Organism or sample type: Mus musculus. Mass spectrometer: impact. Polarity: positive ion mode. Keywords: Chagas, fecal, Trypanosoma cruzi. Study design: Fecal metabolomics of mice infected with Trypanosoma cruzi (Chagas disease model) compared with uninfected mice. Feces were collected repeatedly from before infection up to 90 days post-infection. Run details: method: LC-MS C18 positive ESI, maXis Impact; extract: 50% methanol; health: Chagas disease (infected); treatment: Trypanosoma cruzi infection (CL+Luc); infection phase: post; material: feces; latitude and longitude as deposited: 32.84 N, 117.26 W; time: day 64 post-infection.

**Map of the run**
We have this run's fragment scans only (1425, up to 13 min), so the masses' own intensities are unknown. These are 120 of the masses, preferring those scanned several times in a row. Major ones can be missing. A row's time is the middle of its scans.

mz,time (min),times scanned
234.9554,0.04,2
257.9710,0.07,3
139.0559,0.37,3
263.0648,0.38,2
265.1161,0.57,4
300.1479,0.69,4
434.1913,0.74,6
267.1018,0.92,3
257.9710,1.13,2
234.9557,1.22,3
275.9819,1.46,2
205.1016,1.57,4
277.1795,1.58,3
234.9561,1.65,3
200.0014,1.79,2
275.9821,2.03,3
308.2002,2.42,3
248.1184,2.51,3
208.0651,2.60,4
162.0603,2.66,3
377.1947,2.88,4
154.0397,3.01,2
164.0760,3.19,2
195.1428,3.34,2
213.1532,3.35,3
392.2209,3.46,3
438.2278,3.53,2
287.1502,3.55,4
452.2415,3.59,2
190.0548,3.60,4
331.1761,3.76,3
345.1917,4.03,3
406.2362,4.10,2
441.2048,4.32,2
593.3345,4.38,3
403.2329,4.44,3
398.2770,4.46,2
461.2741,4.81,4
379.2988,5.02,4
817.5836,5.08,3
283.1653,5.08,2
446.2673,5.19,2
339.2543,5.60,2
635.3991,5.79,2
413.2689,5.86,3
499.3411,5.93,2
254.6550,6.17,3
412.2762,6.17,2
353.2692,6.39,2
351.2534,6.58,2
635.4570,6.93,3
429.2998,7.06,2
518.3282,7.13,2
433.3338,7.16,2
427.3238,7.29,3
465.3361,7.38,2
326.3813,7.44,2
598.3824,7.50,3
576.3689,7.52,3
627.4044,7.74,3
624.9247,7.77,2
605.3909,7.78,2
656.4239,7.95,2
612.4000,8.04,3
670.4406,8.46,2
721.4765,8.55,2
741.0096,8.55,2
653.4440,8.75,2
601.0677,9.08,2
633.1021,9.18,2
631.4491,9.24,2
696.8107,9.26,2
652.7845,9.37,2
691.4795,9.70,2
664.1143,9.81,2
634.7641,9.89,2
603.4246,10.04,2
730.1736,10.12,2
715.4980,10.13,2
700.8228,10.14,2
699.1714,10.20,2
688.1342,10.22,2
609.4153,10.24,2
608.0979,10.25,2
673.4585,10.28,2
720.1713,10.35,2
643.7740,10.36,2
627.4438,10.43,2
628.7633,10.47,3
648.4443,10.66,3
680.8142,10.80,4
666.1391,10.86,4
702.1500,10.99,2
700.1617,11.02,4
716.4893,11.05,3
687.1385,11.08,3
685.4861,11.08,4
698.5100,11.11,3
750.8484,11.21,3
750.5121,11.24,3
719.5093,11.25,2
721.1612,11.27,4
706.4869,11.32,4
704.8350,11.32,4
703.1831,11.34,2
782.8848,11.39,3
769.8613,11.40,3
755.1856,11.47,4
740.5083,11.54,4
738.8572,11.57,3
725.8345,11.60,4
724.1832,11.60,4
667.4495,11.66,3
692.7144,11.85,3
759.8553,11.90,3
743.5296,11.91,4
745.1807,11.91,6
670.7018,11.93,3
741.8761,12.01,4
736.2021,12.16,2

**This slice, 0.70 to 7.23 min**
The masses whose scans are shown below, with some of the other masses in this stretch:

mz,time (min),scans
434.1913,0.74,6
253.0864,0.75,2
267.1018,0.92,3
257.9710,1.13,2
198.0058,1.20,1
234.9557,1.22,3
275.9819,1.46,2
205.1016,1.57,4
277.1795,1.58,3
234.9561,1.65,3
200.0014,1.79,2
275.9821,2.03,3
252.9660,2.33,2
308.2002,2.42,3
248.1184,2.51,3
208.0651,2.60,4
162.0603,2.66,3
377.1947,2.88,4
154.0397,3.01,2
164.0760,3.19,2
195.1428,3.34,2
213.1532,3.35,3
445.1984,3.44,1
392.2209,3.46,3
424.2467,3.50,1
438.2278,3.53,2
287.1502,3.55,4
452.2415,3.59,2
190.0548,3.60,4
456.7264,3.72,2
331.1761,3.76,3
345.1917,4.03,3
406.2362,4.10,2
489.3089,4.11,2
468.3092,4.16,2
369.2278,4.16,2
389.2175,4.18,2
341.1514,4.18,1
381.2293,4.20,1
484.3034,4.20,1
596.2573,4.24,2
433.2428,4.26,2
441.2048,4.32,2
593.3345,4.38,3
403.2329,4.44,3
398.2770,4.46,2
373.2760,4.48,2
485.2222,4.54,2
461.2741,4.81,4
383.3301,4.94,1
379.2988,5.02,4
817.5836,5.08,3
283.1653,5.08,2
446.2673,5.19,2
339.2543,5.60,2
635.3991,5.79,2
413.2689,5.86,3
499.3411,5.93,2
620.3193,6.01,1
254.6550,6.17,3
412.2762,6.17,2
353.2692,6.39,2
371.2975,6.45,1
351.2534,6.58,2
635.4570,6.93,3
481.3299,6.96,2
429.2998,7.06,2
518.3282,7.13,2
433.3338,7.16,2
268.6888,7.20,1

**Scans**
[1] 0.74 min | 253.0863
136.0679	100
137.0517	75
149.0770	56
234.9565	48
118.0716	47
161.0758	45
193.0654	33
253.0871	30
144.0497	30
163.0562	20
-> Losses from the precursor: C2H4O2 to 193.0654. Formula: undetermined. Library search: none.

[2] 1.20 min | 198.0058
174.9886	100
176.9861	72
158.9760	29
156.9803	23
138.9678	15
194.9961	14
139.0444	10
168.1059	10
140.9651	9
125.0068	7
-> Likely inorganic or metal-containing ion. Confidence 0.80.

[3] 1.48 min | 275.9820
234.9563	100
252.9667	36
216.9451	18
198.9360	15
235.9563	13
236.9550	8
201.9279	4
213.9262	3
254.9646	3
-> Likely inorganic or metal-containing ion. Confidence 0.80.

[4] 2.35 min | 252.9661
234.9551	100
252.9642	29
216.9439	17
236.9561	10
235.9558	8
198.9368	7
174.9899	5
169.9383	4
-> Likely inorganic or metal-containing ion. Confidence 0.80.

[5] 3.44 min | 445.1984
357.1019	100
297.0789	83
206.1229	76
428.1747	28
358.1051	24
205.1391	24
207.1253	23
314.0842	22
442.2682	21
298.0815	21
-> Losses from the precursor: NH3 to 428.1747. Formula candidates: C18H34N2NaO7S+ 0.13. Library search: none.

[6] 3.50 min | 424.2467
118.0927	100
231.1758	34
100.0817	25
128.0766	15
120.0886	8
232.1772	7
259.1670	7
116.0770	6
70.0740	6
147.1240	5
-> Ion formula C21H34N3O6+; adduct and structure open. A better scan would help confirm this. Much of the strong signal is not assigned to this ion.

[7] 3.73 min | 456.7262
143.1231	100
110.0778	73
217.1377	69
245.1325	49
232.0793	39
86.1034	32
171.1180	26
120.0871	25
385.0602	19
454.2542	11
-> Low-mass fragments fit 171.1180 C13H15+. Formula: undetermined. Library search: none.

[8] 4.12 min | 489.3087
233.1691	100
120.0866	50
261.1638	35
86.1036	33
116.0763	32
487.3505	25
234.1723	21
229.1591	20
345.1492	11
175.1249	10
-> Likely formula C26H40N4O5 ([M+H]+, ion C26H41N4O5+). Much of the strong signal is not assigned to this ion.

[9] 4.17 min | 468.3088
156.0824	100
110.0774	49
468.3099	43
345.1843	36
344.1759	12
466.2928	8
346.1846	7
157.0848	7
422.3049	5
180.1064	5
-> Ion formula probably C24H42N3O6+. A better scan would help confirm this. Confidence 0.51.
Peaks: 156.0824 C11H10N+ | 422.3049 C23H40N3O4+ (CH2O2 lost) | 468.3099 precursor

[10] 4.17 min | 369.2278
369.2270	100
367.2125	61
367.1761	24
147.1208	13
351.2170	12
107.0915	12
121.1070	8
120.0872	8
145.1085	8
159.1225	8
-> Losses from the precursor: H2O to 351.2170. Formula: undetermined. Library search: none.

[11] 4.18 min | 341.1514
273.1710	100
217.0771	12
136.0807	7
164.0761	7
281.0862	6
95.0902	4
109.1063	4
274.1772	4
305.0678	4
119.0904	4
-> Ion formula probably C17H22N2NaO4+. This ion alone may not settle the call. Much of the strong signal is not assigned to this ion.

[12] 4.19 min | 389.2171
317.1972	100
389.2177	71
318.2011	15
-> Ion formula probably C17H34NaO8+. Confidence 0.80.
Structure candidates for C17H34O8 [M+Na]+, most likely first: CCCCOCCOCCOCCOCCOCCOCCC(=O)O (0.37) | none of these (0.63)

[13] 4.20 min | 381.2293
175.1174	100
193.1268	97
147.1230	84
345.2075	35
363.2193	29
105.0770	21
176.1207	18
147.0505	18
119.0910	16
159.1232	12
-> Ion formula C21H33O6+; adduct and structure open. A better scan would help confirm this. Much of the strong signal is not assigned to this ion.

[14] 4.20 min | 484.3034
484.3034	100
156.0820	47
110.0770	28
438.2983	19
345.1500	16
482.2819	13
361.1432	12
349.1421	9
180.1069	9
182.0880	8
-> Losses from the precursor: CH2O2 to 438.2983. Low-mass fragments fit 156.0820 C11H10N+. Formula: undetermined. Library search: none.

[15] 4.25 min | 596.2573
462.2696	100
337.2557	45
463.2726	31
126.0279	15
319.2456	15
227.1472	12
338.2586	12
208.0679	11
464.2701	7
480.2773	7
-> [M+H]+ of C26H45NO10S2; a weak lead is 3-Sulfocholyltaurine, CC(CCC(=O)NCCS(=O)(=O)O)C1CCC2C3C(O)CC4CC(OS(=O)(=O)O)CCC4(C)C3CC(O)C12C or something close to it. Confidence 0.53. Class: Steroids and steroid derivatives.
Structure candidates for C26H45NO10S2 [M+H]+, most likely first: 3-Sulfocholyltaurine, CC(CCC(=O)NCCS(=O)(=O)O)C1CCC2C3C(O)CC4CC(OS(=O)(=O)O)CCC4(C)C3CC(O)C12C (0.40) | CC(CCC(=O)NCCS(=O)(=O)O)C1CCC2C3C(OS(=O)(=O)O)CC4CC(O)CCC4(C)C3CC(O)C12C (0.13) | CC(CCC(=O)NCCS(=O)(=O)O)C1CCC2C3C(OS(=O)(=O)O)C(O)C4CC(O)CCC4(C)C3CCC12C (0.06) | none of these (0.41)
Peaks: 227.1472 C13H23OS+

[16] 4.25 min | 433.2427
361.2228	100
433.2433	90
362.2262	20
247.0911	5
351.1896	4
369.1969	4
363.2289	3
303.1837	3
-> Likely formula C19H38O9 ([M+Na]+, ion C19H38NaO9+). Confidence 0.72.
Structure candidates for C19H38O9 [M+Na]+, most likely first: CCCCOCCOCCOCCOCCOCCOCCOCCC(=O)O (0.23) | none of these (0.77)

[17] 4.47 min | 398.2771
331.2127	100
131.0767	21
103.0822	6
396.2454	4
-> Likely formula C18H36O8 ([M+NH4]+, ion C18H40NO8+). This ion alone may not settle the call. Confidence 0.79.
Peaks: 331.2127 C17H31O6+

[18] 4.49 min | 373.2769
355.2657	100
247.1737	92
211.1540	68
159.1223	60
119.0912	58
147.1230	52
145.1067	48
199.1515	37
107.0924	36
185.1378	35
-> Ion formula C24H37O3+; adduct and structure open. Much of the strong signal is not assigned to this ion.

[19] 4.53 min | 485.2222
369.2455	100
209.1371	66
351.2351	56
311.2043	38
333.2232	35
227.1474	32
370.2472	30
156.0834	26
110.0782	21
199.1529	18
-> Likely formula C24H36O8S ([M+H]+, ion C24H37O8S+). Confidence 0.73.
Peaks: 199.1529 C12H23S+ | 209.1371 C13H21S+ | 227.1474 C13H23OS+ | 351.2351 C21H35O2S+ | 369.2455 C21H37O3S+

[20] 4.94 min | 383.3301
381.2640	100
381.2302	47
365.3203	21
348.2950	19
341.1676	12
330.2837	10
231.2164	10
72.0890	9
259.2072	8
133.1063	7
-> Likely formula C22H42N2O3 ([M+H]+, ion C22H43N2O3+). Much of the strong signal is not assigned to this ion.

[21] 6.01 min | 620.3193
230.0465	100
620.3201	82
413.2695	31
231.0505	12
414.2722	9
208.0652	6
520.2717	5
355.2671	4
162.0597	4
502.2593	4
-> Formula candidates: C29H51NO11P+ 0.08. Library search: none.

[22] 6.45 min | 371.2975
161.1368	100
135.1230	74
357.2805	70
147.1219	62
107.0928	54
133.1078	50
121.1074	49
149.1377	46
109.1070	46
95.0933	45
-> Ion formula C25H39O2+; adduct and structure open. A better scan would help confirm this. Much of the strong signal is not assigned to this ion.

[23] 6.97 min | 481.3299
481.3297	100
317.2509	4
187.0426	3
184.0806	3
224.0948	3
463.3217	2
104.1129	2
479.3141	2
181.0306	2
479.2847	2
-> Losses from the precursor: H2O to 463.3217. Formula: undetermined. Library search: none.

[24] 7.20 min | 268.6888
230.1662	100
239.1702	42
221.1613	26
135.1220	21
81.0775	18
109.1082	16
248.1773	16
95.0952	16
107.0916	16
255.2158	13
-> Formula: undetermined. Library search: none.

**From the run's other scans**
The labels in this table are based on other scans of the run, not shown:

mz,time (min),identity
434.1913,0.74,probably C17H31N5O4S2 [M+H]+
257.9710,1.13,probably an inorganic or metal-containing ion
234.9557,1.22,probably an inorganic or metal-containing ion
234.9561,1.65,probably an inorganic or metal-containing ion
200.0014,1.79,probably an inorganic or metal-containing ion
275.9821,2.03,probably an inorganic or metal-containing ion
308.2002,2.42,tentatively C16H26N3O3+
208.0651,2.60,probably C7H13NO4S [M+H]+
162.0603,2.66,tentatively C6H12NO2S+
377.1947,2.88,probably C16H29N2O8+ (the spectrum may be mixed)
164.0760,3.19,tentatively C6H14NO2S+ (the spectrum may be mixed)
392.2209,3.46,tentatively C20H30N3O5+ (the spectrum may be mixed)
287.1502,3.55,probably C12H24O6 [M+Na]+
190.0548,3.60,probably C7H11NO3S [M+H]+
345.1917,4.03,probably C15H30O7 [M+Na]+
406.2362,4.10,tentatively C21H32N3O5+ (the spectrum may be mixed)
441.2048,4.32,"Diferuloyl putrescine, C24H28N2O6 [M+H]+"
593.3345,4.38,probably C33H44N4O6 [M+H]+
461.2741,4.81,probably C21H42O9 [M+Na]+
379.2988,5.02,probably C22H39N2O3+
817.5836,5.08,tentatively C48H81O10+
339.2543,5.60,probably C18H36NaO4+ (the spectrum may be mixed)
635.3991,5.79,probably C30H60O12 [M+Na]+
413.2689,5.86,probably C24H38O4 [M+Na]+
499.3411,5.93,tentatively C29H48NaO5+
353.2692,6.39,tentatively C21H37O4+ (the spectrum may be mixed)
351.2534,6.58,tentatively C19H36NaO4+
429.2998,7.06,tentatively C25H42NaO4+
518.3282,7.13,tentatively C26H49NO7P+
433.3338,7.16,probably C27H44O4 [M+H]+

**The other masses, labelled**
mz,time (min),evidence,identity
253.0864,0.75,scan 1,not assigned
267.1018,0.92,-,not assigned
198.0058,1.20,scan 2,probably an inorganic or metal-containing ion
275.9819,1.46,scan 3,probably an inorganic or metal-containing ion
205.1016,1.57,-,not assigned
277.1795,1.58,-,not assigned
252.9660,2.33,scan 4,probably an inorganic or metal-containing ion
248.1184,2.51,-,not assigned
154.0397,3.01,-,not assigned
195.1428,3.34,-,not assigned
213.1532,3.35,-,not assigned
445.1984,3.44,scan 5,not assigned
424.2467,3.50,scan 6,probably C21H34N3O6+ (the spectrum may be mixed)
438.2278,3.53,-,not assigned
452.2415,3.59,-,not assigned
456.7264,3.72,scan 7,not assigned
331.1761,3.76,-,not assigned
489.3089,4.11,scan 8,probably C26H40N4O5 [M+H]+ (the spectrum may be mixed)
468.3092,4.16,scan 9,tentatively C24H42N3O6+
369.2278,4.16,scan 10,not assigned
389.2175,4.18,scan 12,tentatively C17H34NaO8+
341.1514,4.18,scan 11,tentatively C17H22N2NaO4+ (the spectrum may be mixed)
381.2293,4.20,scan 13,probably C21H33O6+ (the spectrum may be mixed)
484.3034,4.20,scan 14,not assigned
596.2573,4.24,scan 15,"tentatively 3-Sulfocholyltaurine or an isomer, C26H45NO10S2 [M+H]+"
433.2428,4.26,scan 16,probably C19H38O9 [M+Na]+
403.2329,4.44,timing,probably [M+Na]+ of the molecule that gives 398.2770 (C18H36O8)
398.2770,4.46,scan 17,probably C18H36O8 [M+NH4]+
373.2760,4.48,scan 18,probably C24H37O3+ (the spectrum may be mixed)
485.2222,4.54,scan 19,probably C24H36O8S [M+H]+
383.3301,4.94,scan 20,probably C22H42N2O3 [M+H]+ (the spectrum may be mixed)
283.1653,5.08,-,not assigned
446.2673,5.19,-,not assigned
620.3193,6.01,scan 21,not assigned
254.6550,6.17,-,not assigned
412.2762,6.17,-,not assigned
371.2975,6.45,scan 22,probably C25H39O2+ (the spectrum may be mixed)
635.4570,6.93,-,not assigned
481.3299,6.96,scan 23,not assigned
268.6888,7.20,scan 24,not assigned

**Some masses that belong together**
- At 4.46 min, 2 masses probably come from one molecule, C18H36O8: 398.2770 [M+NH4]+ and 403.2329 [M+Na]+.